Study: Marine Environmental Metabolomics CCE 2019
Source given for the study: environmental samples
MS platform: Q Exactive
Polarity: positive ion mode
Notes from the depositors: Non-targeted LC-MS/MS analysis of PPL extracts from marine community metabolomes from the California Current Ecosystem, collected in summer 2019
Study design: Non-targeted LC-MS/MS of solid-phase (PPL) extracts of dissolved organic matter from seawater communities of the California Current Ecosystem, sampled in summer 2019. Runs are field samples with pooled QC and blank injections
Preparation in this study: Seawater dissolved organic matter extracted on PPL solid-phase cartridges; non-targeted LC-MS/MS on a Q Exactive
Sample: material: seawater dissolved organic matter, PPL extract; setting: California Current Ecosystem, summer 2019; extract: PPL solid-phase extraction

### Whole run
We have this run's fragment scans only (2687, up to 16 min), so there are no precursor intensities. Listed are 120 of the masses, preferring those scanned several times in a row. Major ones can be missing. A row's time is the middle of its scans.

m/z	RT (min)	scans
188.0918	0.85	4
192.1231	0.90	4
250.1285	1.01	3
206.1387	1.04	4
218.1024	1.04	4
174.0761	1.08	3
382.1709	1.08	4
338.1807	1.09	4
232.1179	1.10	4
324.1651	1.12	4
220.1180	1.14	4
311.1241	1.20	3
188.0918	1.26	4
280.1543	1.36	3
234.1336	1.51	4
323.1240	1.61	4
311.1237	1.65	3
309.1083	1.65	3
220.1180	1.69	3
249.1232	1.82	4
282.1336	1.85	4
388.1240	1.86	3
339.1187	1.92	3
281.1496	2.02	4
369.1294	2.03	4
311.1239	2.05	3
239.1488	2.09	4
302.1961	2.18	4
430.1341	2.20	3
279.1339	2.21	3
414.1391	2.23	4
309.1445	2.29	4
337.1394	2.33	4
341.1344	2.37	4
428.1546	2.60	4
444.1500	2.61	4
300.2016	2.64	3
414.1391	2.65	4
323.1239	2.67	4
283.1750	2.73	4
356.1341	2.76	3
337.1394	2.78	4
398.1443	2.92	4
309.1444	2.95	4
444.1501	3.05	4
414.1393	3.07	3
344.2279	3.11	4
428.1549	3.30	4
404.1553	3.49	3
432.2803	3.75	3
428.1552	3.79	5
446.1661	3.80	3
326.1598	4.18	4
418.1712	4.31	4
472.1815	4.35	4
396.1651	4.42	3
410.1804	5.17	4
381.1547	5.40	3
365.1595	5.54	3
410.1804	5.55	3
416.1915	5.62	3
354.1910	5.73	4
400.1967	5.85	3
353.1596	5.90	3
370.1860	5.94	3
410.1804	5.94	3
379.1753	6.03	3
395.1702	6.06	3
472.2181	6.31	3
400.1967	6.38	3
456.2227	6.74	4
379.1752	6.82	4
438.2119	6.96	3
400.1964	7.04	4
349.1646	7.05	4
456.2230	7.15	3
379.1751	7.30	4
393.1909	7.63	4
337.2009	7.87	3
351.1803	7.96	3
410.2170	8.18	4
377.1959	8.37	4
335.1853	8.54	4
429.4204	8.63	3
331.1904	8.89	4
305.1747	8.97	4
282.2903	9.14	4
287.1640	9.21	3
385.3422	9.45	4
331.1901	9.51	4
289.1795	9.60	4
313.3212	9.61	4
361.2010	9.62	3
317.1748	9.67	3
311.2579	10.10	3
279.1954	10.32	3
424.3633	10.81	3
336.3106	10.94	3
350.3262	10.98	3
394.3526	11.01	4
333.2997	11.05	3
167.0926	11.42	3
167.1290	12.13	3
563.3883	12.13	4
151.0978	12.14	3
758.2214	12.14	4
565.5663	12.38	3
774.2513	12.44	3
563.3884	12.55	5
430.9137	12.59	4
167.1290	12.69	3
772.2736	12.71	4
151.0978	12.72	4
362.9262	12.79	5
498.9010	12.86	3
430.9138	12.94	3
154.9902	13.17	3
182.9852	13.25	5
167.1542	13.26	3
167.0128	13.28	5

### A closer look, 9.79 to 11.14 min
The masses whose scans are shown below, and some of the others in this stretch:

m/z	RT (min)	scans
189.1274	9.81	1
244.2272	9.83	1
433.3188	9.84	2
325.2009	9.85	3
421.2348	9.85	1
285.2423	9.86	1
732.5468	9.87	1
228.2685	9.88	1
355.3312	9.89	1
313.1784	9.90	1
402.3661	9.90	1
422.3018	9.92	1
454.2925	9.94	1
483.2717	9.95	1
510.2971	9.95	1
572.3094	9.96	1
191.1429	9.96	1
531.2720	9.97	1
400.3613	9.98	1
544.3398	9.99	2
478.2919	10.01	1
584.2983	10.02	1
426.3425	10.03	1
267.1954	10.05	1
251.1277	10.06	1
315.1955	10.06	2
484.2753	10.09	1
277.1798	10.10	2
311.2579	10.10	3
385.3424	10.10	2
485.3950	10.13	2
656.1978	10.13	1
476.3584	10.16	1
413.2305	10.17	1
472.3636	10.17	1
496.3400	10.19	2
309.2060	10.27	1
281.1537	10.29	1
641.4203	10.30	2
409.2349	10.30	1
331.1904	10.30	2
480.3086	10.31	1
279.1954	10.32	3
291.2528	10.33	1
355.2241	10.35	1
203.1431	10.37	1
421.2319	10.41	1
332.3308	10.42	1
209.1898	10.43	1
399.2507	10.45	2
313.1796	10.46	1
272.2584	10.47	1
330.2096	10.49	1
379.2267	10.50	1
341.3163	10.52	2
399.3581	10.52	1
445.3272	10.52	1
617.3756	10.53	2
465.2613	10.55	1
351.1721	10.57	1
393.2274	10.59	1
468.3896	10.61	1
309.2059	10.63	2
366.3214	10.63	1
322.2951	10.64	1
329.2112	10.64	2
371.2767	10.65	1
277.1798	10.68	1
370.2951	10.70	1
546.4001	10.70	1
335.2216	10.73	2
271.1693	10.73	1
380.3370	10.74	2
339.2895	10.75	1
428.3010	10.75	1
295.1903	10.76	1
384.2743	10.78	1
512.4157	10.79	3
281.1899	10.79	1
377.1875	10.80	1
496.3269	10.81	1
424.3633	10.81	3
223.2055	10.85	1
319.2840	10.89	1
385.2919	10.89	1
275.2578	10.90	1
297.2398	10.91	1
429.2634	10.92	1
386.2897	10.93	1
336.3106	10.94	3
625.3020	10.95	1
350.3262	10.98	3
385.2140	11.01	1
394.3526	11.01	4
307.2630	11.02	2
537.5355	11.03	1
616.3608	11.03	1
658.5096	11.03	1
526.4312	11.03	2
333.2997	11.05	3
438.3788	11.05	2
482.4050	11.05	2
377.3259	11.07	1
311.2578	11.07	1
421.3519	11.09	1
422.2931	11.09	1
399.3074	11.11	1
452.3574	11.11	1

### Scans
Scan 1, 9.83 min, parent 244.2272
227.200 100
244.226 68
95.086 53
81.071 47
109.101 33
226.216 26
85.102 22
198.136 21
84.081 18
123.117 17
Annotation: Likely formula C14H29NO2 ([M+H]+, ion C14H30NO2+). Confidence 0.84.
Fragment ions:
  81.071 C6H9+
  84.081 C5H10N+ (loss of C9H20O2)
  85.102 C6H13+ (loss of C8H17NO2)
  95.086 C7H11+
  109.101 C8H13+
  123.117 C9H15+
  227.200 C14H27O2+ (loss of NH3)
  244.226 C14H30NO2+ precursor
Candidates for C14H29NO2 [M+H]+, with the chance of each:
  N-lauroylethanolamine, CCCCCCCCCCCC(=O)NCCO 11%
  none of these 89%

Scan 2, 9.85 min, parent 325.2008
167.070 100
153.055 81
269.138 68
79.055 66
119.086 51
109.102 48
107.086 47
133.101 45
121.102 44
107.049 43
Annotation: Likely formula C18H28O5 ([M+H]+, ion C18H29O5+). Confidence 0.85.
Fragment ions:
  79.055 C6H7+
  107.049 C7H7O+
  107.086 C8H11+
  109.102 C8H13+
  119.086 C9H11+
  121.102 C9H13+
  133.101 C10H13+ (loss of C8H16O5)
  153.055 C8H9O3+ (loss of C10H20O2)
  167.070 C9H11O3+ (loss of C9H18O2)

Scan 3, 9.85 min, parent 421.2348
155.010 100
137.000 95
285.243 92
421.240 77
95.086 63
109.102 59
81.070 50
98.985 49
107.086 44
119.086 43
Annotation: Fragments with one fitting formula: 119.086 C9H11+, 109.102 C8H13+, 107.086 C8H11+, 95.086 C7H11+, 81.070 C6H9+.

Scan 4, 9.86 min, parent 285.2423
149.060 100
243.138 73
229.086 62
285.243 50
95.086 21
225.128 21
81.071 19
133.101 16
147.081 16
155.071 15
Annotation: The ion is C17H33O3+. A better scan would help confirm this.

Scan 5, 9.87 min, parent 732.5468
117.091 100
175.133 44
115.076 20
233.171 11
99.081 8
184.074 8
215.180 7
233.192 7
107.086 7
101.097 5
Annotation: [M+NH4]+ of C36H74O13; best candidate, uncertain: PPG (12), CC(O)COC(C)COC(C)COC(C)COC(C)COC(C)COC(C)COC(C)COC(C)COC(C)COC(C)COC(C)CO. Confidence 0.66.
Fragment ions:
  99.081 C6H11O+
  101.097 C6H13O+
  107.086 C8H11+
  115.076 C6H11O2+
  117.091 C6H13O2+
  175.133 C9H19O3+
  215.180 C16H23+
  233.192 C16H25O+
Candidates for C36H74O13 [M+NH4]+, with the chance of each:
  PPG (12), CC(O)COC(C)COC(C)COC(C)COC(C)COC(C)COC(C)COC(C)COC(C)COC(C)COC(C)COC(C)CO 66%
  OCCCOCCCOCCCOCCCOCCCOCCCOCCCOCCCOCCCOCCCOCCCOCCCO 5%
  none of these 29%

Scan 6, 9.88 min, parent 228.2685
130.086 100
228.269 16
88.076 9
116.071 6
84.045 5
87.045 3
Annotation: Ion formula probably C15H34N+. Some main peaks are unassigned, so the spectrum may be mixed.

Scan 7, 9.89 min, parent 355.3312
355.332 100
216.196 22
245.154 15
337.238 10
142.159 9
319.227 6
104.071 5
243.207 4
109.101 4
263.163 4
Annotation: Fragments with one fitting formula: 142.159 C9H20N+, 109.101 C8H13+, 104.071 C4H10NO2+.

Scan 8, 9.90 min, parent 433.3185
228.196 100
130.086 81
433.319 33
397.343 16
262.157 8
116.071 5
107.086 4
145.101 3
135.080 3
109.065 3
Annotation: Mass differences fit HCl to 397.343. Fragments with one fitting formula: 130.086 C6H12NO2+, 116.071 C5H10NO2+.

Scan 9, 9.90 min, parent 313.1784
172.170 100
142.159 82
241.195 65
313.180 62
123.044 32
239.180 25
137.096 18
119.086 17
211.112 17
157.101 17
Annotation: The ion is C20H25O3+. Confidence 0.97.
Fragment ions:
  119.086 C9H11+ (loss of C11H14O3)
  123.044 C7H7O2+ (loss of C13H18O)
  137.096 C9H13O+ (loss of C11H12O2)
  157.101 C12H13+ (loss of C8H12O3)
  211.112 C15H15O+ (loss of C5H10O2)
  239.180 C18H23+ (loss of C2H2O3)
  241.195 C18H25+ (loss of C2O3)
  313.180 C20H25O3+ precursor

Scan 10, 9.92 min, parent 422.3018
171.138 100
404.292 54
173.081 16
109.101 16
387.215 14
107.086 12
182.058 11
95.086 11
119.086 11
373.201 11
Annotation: Mass differences fit H2O to 404.292. Ranked ion formulas (unconfirmed): C23H40N3O4+ 0.86. Top candidate: [M+H]+ of C23H39N3O4. Under C23H40N3O4+: peaks explained: 404.292 C23H38N3O3+, 173.081 C8H13O4+, 171.138 C10H19O2+, 119.086 C9H11+, 109.101 C8H13+, 107.086 C8H11+, 95.086 C7H11+.

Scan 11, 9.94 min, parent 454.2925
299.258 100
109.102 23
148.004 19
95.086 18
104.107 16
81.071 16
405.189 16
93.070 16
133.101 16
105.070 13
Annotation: Likely the lipid LPE 16:0 (C21H44NO7P, [M+H]+). A better scan would help confirm this. Confidence 0.71.
Fragment ions:
  81.071 C6H9+
  93.070 C7H9+
  95.086 C7H11+
  104.107 C5H14NO+
  105.070 C8H9+
  109.102 C8H13+
  133.101 C10H13+
  299.258 C18H35O3+ (loss of C3H10NO4P)

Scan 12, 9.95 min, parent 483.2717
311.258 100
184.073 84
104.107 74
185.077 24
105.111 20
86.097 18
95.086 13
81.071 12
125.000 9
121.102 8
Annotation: Fragments with one fitting formula: 121.102 C9H13+, 104.107 C5H14NO+, 95.086 C7H11+, 86.097 C5H12N+, 81.071 C6H9+. Often a marker: 104.107 (choline); isomers are possible.

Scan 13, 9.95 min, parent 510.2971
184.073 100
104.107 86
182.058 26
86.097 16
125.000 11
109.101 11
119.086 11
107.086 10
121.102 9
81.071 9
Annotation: Fragments with one fitting formula: 121.102 C9H13+, 119.086 C9H11+, 109.101 C8H13+, 107.086 C8H11+, 104.107 C5H14NO+, 86.097 C5H12N+, 81.071 C6H9+. Often a marker: 104.107 (choline); isomers are possible. Ranked ion formulas (unconfirmed): C27H45NO6P+ 0.36.

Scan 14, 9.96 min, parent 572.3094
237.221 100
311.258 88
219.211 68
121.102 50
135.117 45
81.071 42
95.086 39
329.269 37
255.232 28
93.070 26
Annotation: Likely the lipid SQMG 16:1 (C25H46O11S, [M+NH4]+). Confidence 0.76.
Fragment ions:
  81.071 C6H9+
  93.070 C7H9+
  95.086 C7H11+
  121.102 C9H13+
  135.117 C10H15+
  219.211 C16H27+
  237.221 C16H29O+
  255.232 C16H31O2+
  329.269 C19H37O4+

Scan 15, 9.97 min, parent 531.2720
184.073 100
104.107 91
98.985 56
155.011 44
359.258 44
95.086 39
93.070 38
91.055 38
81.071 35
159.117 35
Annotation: Fragments with one fitting formula: 159.117 C12H15+, 104.107 C5H14NO+, 95.086 C7H11+, 93.070 C7H9+, 91.055 C7H7+, 81.071 C6H9+. Often a marker: 104.107 (choline), 91.055 (benzyl or tropylium); isomers are possible.

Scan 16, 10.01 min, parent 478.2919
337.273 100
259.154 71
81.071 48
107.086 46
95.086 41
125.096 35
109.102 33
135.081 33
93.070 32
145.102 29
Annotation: lysophosphatidylethanolamine; LPE 18:2; C23H44NO7P; [M+H]+.
Fragment ions:
  81.071 C6H9+
  93.070 C7H9+
  95.086 C7H11+
  107.086 C8H11+
  109.102 C8H13+
  125.096 C8H13O+
  135.081 C9H11O+
  145.102 C11H13+

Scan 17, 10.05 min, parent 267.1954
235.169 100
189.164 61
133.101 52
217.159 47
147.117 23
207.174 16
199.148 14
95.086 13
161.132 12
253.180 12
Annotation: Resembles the [M+H]+ spectrum of Methyl jasmonate (CCC=CCC1C(=O)CCC1CC(=O)OC, m/z 225.1485); the precursor differs by +C3H6. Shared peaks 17, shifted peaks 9. Formula C16H26O3, [M+H]+. The scaffold is a hypothesis.
Fragment ions:
  95.086 C7H11+ (loss of C9H16O3)
  133.101 C10H13+ (loss of C6H14O3)
  147.117 C11H15+ (loss of C5H12O3)
  161.132 C12H17+ (loss of C4H10O3)
  189.164 C14H21+ (loss of C2H6O3)
  207.174 C14H23O+ (loss of C2H4O2)
  217.159 C15H21O+
  235.169 C15H23O2+ (loss of CH4O)

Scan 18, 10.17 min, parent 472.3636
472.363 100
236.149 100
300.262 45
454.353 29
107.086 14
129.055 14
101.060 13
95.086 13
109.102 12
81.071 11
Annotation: Lipid: LDGTS 16:1 (C26H49NO6, [M+H]+).
Fragment ions:
  81.071 C6H9+
  95.086 C7H11+
  101.060 C5H9O2+
  107.086 C8H11+
  109.102 C8H13+
  129.055 C6H9O3+
  236.149 C10H22NO5+
  454.353 C26H48NO5+ (loss of H2O)
  472.363 C26H50NO6+ precursor

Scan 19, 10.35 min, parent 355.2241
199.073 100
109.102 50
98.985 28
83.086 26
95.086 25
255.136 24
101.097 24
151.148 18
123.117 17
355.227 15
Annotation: Likely formula C16H35O6P ([M+H]+, ion C16H36O6P+). Confidence 0.95.
Fragment ions:
  83.086 C6H11+
  95.086 C7H11+
  98.985 H4O4P+
  101.097 C6H13O+
  109.102 C8H13+
  123.117 C9H15+
  151.148 C11H19+
  199.073 C6H16O5P+ (loss of C10H20O)
  255.136 C10H24O5P+ (loss of C6H12O)
  355.227 C16H36O6P+ precursor
Candidates for C16H35O6P [M+H]+, with the chance of each:
  CCCCOCCOP(=O)(OCCCC)OCCOCCCC (in silico) 22%
  none of these 78%

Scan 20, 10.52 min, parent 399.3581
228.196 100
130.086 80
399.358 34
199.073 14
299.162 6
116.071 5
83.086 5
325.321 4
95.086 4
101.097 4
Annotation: Likely formula C23H46N2O3 ([M+H]+, ion C23H47N2O3+). A better scan would help confirm this. Confidence 0.83.
Fragment ions:
  83.086 C6H11+
  116.071 C5H10NO2+
  130.086 C6H12NO2+
  228.196 C13H26NO2+ (loss of C10H21NO)
  325.321 C20H41N2O+ (loss of C3H6O2)
  399.358 C23H47N2O3+ precursor

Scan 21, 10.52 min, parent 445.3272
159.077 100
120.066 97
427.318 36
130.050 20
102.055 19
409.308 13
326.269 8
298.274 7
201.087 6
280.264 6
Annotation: Likely formula C23H44N2O6 ([M+H]+, ion C23H45N2O6+). Confidence 1.00.
Fragment ions:
  102.055 C4H8NO2+
  120.066 C4H10NO3+
  130.050 C5H8NO3+
  159.077 C6H11N2O3+
  201.087 C8H13N2O4+
  280.264 C18H34NO+ (loss of C5H11NO5)
  298.274 C18H36NO2+ (loss of C5H9NO4)
  409.308 C23H41N2O4+ (loss of 2 H2O)
  427.318 C23H43N2O5+ (loss of H2O)

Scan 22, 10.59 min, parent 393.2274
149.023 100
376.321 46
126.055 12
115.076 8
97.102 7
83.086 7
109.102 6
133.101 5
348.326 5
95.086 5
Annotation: Likely formula C22H32O6 ([M+H]+, ion C22H33O6+). Confidence 0.98.
Fragment ions:
  83.086 C6H11+
  95.086 C7H11+
  97.102 C7H13+
  109.102 C8H13+
  115.076 C6H11O2+
  133.101 C10H13+
  149.023 C8H5O3+

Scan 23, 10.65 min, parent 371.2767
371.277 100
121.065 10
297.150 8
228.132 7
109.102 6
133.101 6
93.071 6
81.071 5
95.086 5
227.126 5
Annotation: Likely formula C19H40O5 ([M+Na]+, ion C19H40NaO5+). Confidence 0.92. Likely class: Organooxygen compounds. Another ion of the same compound would help confirm this.
Fragment ions:
  81.071 C6H9+
  93.071 C7H9+
  95.086 C7H11+
  109.102 C8H13+
  121.065 C8H9O+
  133.101 C10H13+
  227.126 C10H20NaO4+ (loss of C9H20O)
  371.277 C19H40NaO5+ precursor

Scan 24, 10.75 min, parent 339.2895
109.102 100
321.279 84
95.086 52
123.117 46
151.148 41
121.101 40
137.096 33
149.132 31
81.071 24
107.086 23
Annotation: Level 3: related to FA 18:2, with +C3H6O (+58.0419 Da). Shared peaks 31, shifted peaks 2. Ion C21H39O3+, neutral C21H38O3. The link is tentative.
Fragment ions:
  81.071 C6H9+
  95.086 C7H11+
  107.086 C8H11+
  109.102 C8H13+
  121.101 C9H13+
  123.117 C9H15+
  137.096 C9H13O+
  149.132 C11H17+ (loss of C10H22O3)
  151.148 C11H19+ (loss of C10H20O3)
  321.279 C21H37O2+ (loss of H2O)

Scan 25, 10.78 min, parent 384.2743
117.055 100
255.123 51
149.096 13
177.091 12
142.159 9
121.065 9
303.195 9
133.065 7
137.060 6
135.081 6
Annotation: Likely formula C21H34O5 ([M+NH4]+, ion C21H38NO5+). Confidence 0.95. Likely class: Benzene and substituted derivatives.
Fragment ions:
  117.055 C5H9O3+
  121.065 C8H9O+
  133.065 C9H9O+
  135.081 C9H11O+
  137.060 C8H9O2+
  149.096 C10H13O+
  177.091 C11H13O2+
  255.123 C13H19O5+ (loss of C8H19N)
Candidates for C21H34O5 [M+NH4]+, with the chance of each:
  COC(=O)COCCOCCOc1ccc(C(C)(C)CC(C)(C)C)cc1 (in silico) 17%
  none of these 83%

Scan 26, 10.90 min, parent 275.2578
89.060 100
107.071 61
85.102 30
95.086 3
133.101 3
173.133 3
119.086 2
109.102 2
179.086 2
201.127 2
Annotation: [M+H]+ of C16H34O3; probably 2-(2-dodecoxyethoxy)ethanol, CCCCCCCCCCCCOCCOCCO or a near isomer. Confidence 0.74.
Fragment ions:
  85.102 C6H13+ (loss of C10H22O3)
  107.071 C4H11O3+ (loss of C12H24)

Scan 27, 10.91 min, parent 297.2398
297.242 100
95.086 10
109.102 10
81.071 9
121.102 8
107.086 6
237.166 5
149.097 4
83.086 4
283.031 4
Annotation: Elutes with scan 26, and together they fit one molecule, C16H34O3, as [M+H]+ there and [M+Na]+ here. That would make the ion C16H34NaO3+.

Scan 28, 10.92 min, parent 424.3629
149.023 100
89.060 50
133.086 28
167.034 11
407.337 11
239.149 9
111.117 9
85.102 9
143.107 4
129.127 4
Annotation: The ion is C22H50NO6+.

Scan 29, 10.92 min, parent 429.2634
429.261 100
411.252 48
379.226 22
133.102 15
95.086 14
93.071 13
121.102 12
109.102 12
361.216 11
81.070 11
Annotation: Fragments with one fitting formula: 133.102 C10H13+, 121.102 C9H13+, 109.102 C8H13+, 95.086 C7H11+, 93.071 C7H9+, 81.070 C6H9+.

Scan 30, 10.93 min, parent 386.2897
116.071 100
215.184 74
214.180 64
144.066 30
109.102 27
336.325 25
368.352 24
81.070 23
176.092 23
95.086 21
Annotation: Likely formula C21H39NO5 ([M+H]+, ion C21H40NO5+). Confidence 0.93. Likely class: Carboxylic acids and derivatives.
Fragment ions:
  81.070 C6H9+
  95.086 C7H11+
  109.102 C8H13+
  116.071 C5H10NO2+
  144.066 C6H10NO3+
  176.092 C7H14NO4+
  214.180 C12H24NO2+ (loss of C9H16O3)
Candidates for C21H39NO5 [M+H]+, with the chance of each:
  dimethyl 2-(tetradecanoylamino)pentanedioate, CCCCCCCCCCCCCC(=O)NC(CCC(=O)OC)C(=O)OC 21%
  none of these 79%

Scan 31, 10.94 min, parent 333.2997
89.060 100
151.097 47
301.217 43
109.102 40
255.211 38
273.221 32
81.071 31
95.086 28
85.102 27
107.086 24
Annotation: Likely formula C19H40O4 ([M+H]+, ion C19H41O4+). A better scan would help confirm this. Confidence 0.92.
Fragment ions:
  81.071 C6H9+
  85.102 C6H13+
  95.086 C7H11+
  107.086 C8H11+
  109.102 C8H13+
  151.097 C6H15O4+ (loss of C13H26)
Candidates for C19H40O4 [M+H]+, with the chance of each:
  1-[1-(1-decoxypropan-2-yloxy)propan-2-yloxy]propan-2-ol, CCCCCCCCCCOCC(C)OCC(C)OCC(C)O 23%
  2-[2-(2-tridecoxyethoxy)ethoxy]ethanol, CCCCCCCCCCCCCOCCOCCOCCO 10%
  CC(CO)OCC(C)OCC(C)OC(C)(C)C(C)CC(C)(C)C 3%
  none of these 64%

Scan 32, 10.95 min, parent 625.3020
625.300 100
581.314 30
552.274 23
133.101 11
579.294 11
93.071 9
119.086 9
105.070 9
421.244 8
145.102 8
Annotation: Mass differences fit CO2 to 581.314. Fragments with one fitting formula: 145.102 C11H13+, 133.101 C10H13+, 119.086 C9H11+, 105.070 C8H9+, 93.071 C7H9+.

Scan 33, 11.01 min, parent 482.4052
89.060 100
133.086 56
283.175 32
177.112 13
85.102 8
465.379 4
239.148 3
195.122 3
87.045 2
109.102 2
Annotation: Likely formula C25H52O7 ([M+NH4]+, ion C25H56NO7+). Confidence 0.88.
Fragment ions:
  85.102 C6H13+
  283.175 C12H27O7+ (loss of C13H29N)
Candidates for C25H52O7 [M+NH4]+, with the chance of each:
  CCCCCCCCCCCCCOCCOCCOCCOCCOCCOCCO 27%
  CCCCCCCCCCCC(C)OCCOCCOCCOCCOCCOCCO (in silico) 8%
  none of these 65%

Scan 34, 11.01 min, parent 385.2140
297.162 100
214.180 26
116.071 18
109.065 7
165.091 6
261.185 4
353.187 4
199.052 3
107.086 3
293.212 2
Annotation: Ion formula probably C25H30NaO2+. Another ion of the same compound would help confirm this. Confidence 0.65.
Fragment ions:
  109.065 C7H9O+
  165.091 C10H13O2+
  261.185 C17H25O2+ (loss of C8H5Na)

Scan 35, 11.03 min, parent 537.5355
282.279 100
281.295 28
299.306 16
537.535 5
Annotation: [M+H]+ of C34H68N2O2; probably N-[2-(hexadecanoylamino)ethyl]hexadecanamide, CCCCCCCCCCCCCCCC(=O)NCCNC(=O)CCCCCCCCCCCCCCC or a near isomer. Confidence 0.73.
Fragment ions:
  281.295 C18H37N2+
  282.279 C18H36NO+
  537.535 C34H69N2O2+ precursor

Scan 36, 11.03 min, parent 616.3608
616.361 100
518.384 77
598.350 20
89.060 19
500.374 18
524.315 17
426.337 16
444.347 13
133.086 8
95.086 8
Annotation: Mass differences fit H3PO4 to 518.384. Ranked ion formulas (unconfirmed): C31H55NO9P+ 0.90. Top candidate: [M+H]+ of C31H54NO9P. Under C31H55NO9P+: fragment formulas: 524.315 C28H47NO6P+, 518.384 C31H52NO5+, 444.347 C28H46NO3+, 426.337 C28H44NO2+, 95.086 C7H11+.

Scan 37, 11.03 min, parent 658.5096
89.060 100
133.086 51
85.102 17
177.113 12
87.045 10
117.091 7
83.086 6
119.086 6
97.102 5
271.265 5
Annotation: [M+NH4]+ of C33H68O11; a weak lead is C13-Alcohol-10-ethoxylate, CCCCCCCCCCCCCOCCOCCOCCOCCOCCOCCOCCOCCOCCOCCO or something close to it. Confidence 0.52.
Fragment ions:
  83.086 C6H11+
  85.102 C6H13+
  87.045 C4H7O2+
  89.060 C4H9O2+
  97.102 C7H13+
  117.091 C6H13O2+
  119.086 C9H11+
  133.086 C6H13O3+
  177.113 C8H17O4+
  271.265 C17H35O2+
Candidates for C33H68O11 [M+NH4]+, with the chance of each:
  C13-Alcohol-10-ethoxylate, CCCCCCCCCCCCCOCCOCCOCCOCCOCCOCCOCCOCCOCCOCCO 41%
  CC(C)CCCCCCCCCCOCCOCCOCCOCCOCCOCCOCCOCCOCCOCCO 5%
  none of these 54%

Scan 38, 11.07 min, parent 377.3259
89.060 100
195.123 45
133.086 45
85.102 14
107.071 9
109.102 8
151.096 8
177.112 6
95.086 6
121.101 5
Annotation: [M+H]+ of C21H44O5; a weak lead is 2-[2-[2-(2-tridecoxyethoxy)ethoxy]ethoxy]ethanol, CCCCCCCCCCCCCOCCOCCOCCOCCO or something close to it. Confidence 0.60. Likely class: Organooxygen compounds.
Fragment ions:
  85.102 C6H13+
  95.086 C7H11+
  107.071 C4H11O3+
  109.102 C8H13+
  121.101 C9H13+
  151.096 C6H15O4+
  195.123 C8H19O5+ (loss of C13H26)

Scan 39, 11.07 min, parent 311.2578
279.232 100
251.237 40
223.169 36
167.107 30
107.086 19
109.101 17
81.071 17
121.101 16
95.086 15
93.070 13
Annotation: The ion is C19H35O3+. Possibly formed in the source. Confidence 1.00.
Fragment ions:
  81.071 C6H9+
  93.070 C7H9+
  95.086 C7H11+
  107.086 C8H11+
  109.101 C8H13+
  121.101 C9H13+ (loss of C10H22O3)
  167.107 C10H15O2+ (loss of C9H20O)
  223.169 C14H23O2+ (loss of C5H12O)
  251.237 C17H31O+ (loss of C2H4O2)

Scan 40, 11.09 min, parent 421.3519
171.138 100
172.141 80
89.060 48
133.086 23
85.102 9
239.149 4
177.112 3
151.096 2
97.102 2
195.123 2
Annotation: Likely formula C23H48O6 ([M+H]+, ion C23H49O6+). Confidence 0.75.
Fragment ions:
  85.102 C6H13+
  171.138 C10H19O2+
Candidates for C23H48O6 [M+H]+, with the chance of each:
  2-[2-[2-[2-(2-tridecoxyethoxy)ethoxy]ethoxy]ethoxy]ethanol, CCCCCCCCCCCCCOCCOCCOCCOCCOCCO 26%
  none of these 74%

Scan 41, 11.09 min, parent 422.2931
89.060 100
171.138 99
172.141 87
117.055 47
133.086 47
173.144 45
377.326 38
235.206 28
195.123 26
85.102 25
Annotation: Ion formula probably C21H44NO5S+. A better scan would help confirm this. Confidence 0.74.
Fragment ions:
  85.102 C6H13+
  117.055 C5H9O3+
  171.138 C10H19O2+
  195.123 C8H19O5+

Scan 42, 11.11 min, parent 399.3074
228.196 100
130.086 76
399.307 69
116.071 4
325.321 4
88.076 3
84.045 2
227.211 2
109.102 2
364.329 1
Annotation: Appears at about the same time as scan 38, and together they fit one molecule, C21H44O5, as [M+H]+ there and [M+Na]+ here. That would make the ion C21H44NaO5+.

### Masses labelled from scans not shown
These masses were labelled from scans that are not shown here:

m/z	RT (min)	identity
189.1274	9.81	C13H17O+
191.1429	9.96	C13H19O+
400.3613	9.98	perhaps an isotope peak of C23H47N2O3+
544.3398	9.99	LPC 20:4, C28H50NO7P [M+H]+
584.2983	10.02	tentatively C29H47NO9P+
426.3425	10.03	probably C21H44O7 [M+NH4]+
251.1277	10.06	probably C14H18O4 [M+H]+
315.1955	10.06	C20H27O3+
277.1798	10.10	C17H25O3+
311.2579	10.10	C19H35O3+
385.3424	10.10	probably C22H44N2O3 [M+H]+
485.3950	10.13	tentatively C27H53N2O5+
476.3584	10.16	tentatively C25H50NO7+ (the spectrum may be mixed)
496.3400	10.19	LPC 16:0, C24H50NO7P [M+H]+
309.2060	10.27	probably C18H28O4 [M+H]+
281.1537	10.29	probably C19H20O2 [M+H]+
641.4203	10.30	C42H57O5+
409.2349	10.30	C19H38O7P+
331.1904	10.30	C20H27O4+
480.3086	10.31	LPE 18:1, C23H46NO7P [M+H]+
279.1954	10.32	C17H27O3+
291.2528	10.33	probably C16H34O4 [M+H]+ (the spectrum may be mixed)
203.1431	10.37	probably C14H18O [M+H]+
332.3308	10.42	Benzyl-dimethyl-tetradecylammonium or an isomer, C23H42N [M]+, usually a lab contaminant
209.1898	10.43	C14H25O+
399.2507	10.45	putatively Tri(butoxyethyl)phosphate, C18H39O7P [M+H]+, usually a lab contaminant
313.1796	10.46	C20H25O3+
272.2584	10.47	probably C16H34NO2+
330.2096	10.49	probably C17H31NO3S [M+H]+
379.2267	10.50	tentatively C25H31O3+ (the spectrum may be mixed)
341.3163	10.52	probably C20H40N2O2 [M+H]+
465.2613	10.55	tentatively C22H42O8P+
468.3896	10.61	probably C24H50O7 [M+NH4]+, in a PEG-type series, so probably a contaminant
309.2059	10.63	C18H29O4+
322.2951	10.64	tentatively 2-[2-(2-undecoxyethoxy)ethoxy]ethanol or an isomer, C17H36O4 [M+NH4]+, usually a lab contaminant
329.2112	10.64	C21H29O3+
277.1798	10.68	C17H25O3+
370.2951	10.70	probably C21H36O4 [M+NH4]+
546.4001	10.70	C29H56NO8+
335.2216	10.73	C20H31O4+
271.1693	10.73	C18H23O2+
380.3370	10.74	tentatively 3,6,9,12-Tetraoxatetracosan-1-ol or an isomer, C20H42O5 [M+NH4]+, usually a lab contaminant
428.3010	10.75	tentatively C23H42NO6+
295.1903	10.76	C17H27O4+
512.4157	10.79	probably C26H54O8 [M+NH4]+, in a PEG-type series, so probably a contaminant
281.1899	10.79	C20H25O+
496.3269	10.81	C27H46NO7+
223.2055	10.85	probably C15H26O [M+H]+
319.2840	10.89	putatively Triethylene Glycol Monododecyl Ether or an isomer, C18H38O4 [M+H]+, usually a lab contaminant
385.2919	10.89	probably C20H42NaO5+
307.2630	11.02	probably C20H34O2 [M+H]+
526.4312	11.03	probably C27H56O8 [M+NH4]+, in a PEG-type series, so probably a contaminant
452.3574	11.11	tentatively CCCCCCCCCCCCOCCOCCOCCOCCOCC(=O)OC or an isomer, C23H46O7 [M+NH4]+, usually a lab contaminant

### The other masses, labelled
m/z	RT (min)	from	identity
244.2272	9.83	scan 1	probably C14H29NO2 [M+H]+
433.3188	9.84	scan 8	unknown
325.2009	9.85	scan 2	probably C18H28O5 [M+H]+
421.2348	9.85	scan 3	unknown
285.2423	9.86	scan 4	probably C17H33O3+
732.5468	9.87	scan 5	tentatively PPG (12), C36H74O13 [M+NH4]+, usually a lab contaminant
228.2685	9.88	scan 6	tentatively C15H34N+ (the spectrum may be mixed)
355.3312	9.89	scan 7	unknown
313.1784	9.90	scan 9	C20H25O3+
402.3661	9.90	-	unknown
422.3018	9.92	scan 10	unknown
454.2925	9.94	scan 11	likely LPE 16:0, C21H44NO7P [M+H]+
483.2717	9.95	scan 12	unknown
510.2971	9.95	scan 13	unknown
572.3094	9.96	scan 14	likely SQMG 16:1, C25H46O11S [M+NH4]+
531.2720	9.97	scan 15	unknown
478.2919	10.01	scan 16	LPE 18:2, C23H44NO7P [M+H]+
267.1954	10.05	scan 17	probably C16H26O3 [M+H]+
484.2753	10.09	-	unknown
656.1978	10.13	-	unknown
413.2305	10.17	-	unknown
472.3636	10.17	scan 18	LDGTS 16:1, C26H49NO6 [M+H]+
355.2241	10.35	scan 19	probably C16H35O6P [M+H]+
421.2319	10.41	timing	probably [M+Na]+ of the molecule that gives 399.2507 (putatively Tri(butoxyethyl)phosphate), usually a lab contaminant
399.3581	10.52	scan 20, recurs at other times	probably C23H46N2O3 [M+H]+ (perhaps background, or a peak's tail)
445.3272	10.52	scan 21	probably C23H44N2O6 [M+H]+
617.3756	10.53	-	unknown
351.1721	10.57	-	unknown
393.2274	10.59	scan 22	probably C22H32O6 [M+H]+
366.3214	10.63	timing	probably [M+NH4]+ of the molecule that gives 371.2767 (C19H40O5)
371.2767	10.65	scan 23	probably C19H40O5 [M+Na]+
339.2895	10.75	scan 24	C21H39O3+
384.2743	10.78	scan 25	probably C21H34O5 [M+NH4]+
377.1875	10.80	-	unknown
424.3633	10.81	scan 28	probably C22H50NO6+, in a PEG-type series, so probably a contaminant
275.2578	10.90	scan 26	likely 2-(2-dodecoxyethoxy)ethanol or an isomer, C16H34O3 [M+H]+, usually a lab contaminant
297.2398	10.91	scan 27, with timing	probably [M+Na]+ of the molecule that gives 275.2578 (likely 2-(2-dodecoxyethoxy)ethanol or an isomer), usually a lab contaminant
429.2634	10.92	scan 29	unknown
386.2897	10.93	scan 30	probably C21H39NO5 [M+H]+
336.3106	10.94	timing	probably [M+NH4]+ of the molecule that gives 319.2840 (putatively Triethylene Glycol Monododecyl Ether or an isomer), usually a lab contaminant
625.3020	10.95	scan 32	unknown
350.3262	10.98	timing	probably [M+NH4]+ of the molecule that gives 333.2997 (C19H40O4)
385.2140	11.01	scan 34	tentatively C25H30NaO2+
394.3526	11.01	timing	probably [M+NH4]+ of the molecule that gives 377.3259 (C21H44O5), usually a lab contaminant
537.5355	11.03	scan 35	likely N-[2-(hexadecanoylamino)ethyl]hexadecanamide or an isomer, C34H68N2O2 [M+H]+, usually a lab contaminant
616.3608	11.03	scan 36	unknown
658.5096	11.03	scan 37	tentatively C13-Alcohol-10-ethoxylate or an isomer, C33H68O11 [M+NH4]+, usually a lab contaminant
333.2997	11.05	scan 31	probably C19H40O4 [M+H]+
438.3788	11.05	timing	probably [M+NH4]+ of the molecule that gives 421.3519 (C23H48O6)
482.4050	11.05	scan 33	probably C25H52O7 [M+NH4]+, in a PEG-type series, so probably a contaminant
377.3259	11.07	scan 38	tentatively 2-[2-[2-(2-tridecoxyethoxy)ethoxy]ethoxy]ethanol or an isomer, C21H44O5 [M+H]+, usually a lab contaminant
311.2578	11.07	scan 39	C19H35O3+
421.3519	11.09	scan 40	probably C23H48O6 [M+H]+
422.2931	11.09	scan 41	tentatively C21H44NO5S+
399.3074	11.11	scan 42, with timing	probably [M+Na]+ of the molecule that gives 377.3259 (C21H44O5), usually a lab contaminant

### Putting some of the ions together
- At 10.45 min, 2 masses probably come from one molecule, putatively Tri(butoxyethyl)phosphate (C18H39O7P), usually a lab contaminant: 399.2507 [M+H]+ and 421.2319 [M+Na]+.
- At 10.65 min, 2 masses probably come from one molecule, C19H40O5: 371.2767 [M+Na]+ and 366.3214 [M+NH4]+.
- At 10.89 min, 2 masses probably come from one molecule, putatively Triethylene Glycol Monododecyl Ether or an isomer (C18H38O4), usually a lab contaminant: 319.2840 [M+H]+ and 336.3106 [M+NH4]+.
- At 10.90 min, 2 masses probably come from one molecule, likely 2-(2-dodecoxyethoxy)ethanol or an isomer (C16H34O3), usually a lab contaminant: 275.2578 [M+H]+ and 297.2398 [M+Na]+.
- At 11.05 min, 2 masses probably come from one molecule, C19H40O4: 333.2997 [M+H]+ and 350.3262 [M+NH4]+.
- At 11.07 min, 3 masses probably come from one molecule, tentatively 2-[2-[2-(2-tridecoxyethoxy)ethoxy]ethoxy]ethanol or an isomer (C21H44O5), usually a lab contaminant: 377.3259 [M+H]+, 399.3074 [M+Na]+ and 394.3526 [M+NH4]+.
- At 11.09 min, 2 masses probably come from one molecule, C23H48O6: 421.3519 [M+H]+ and 438.3788 [M+NH4]+.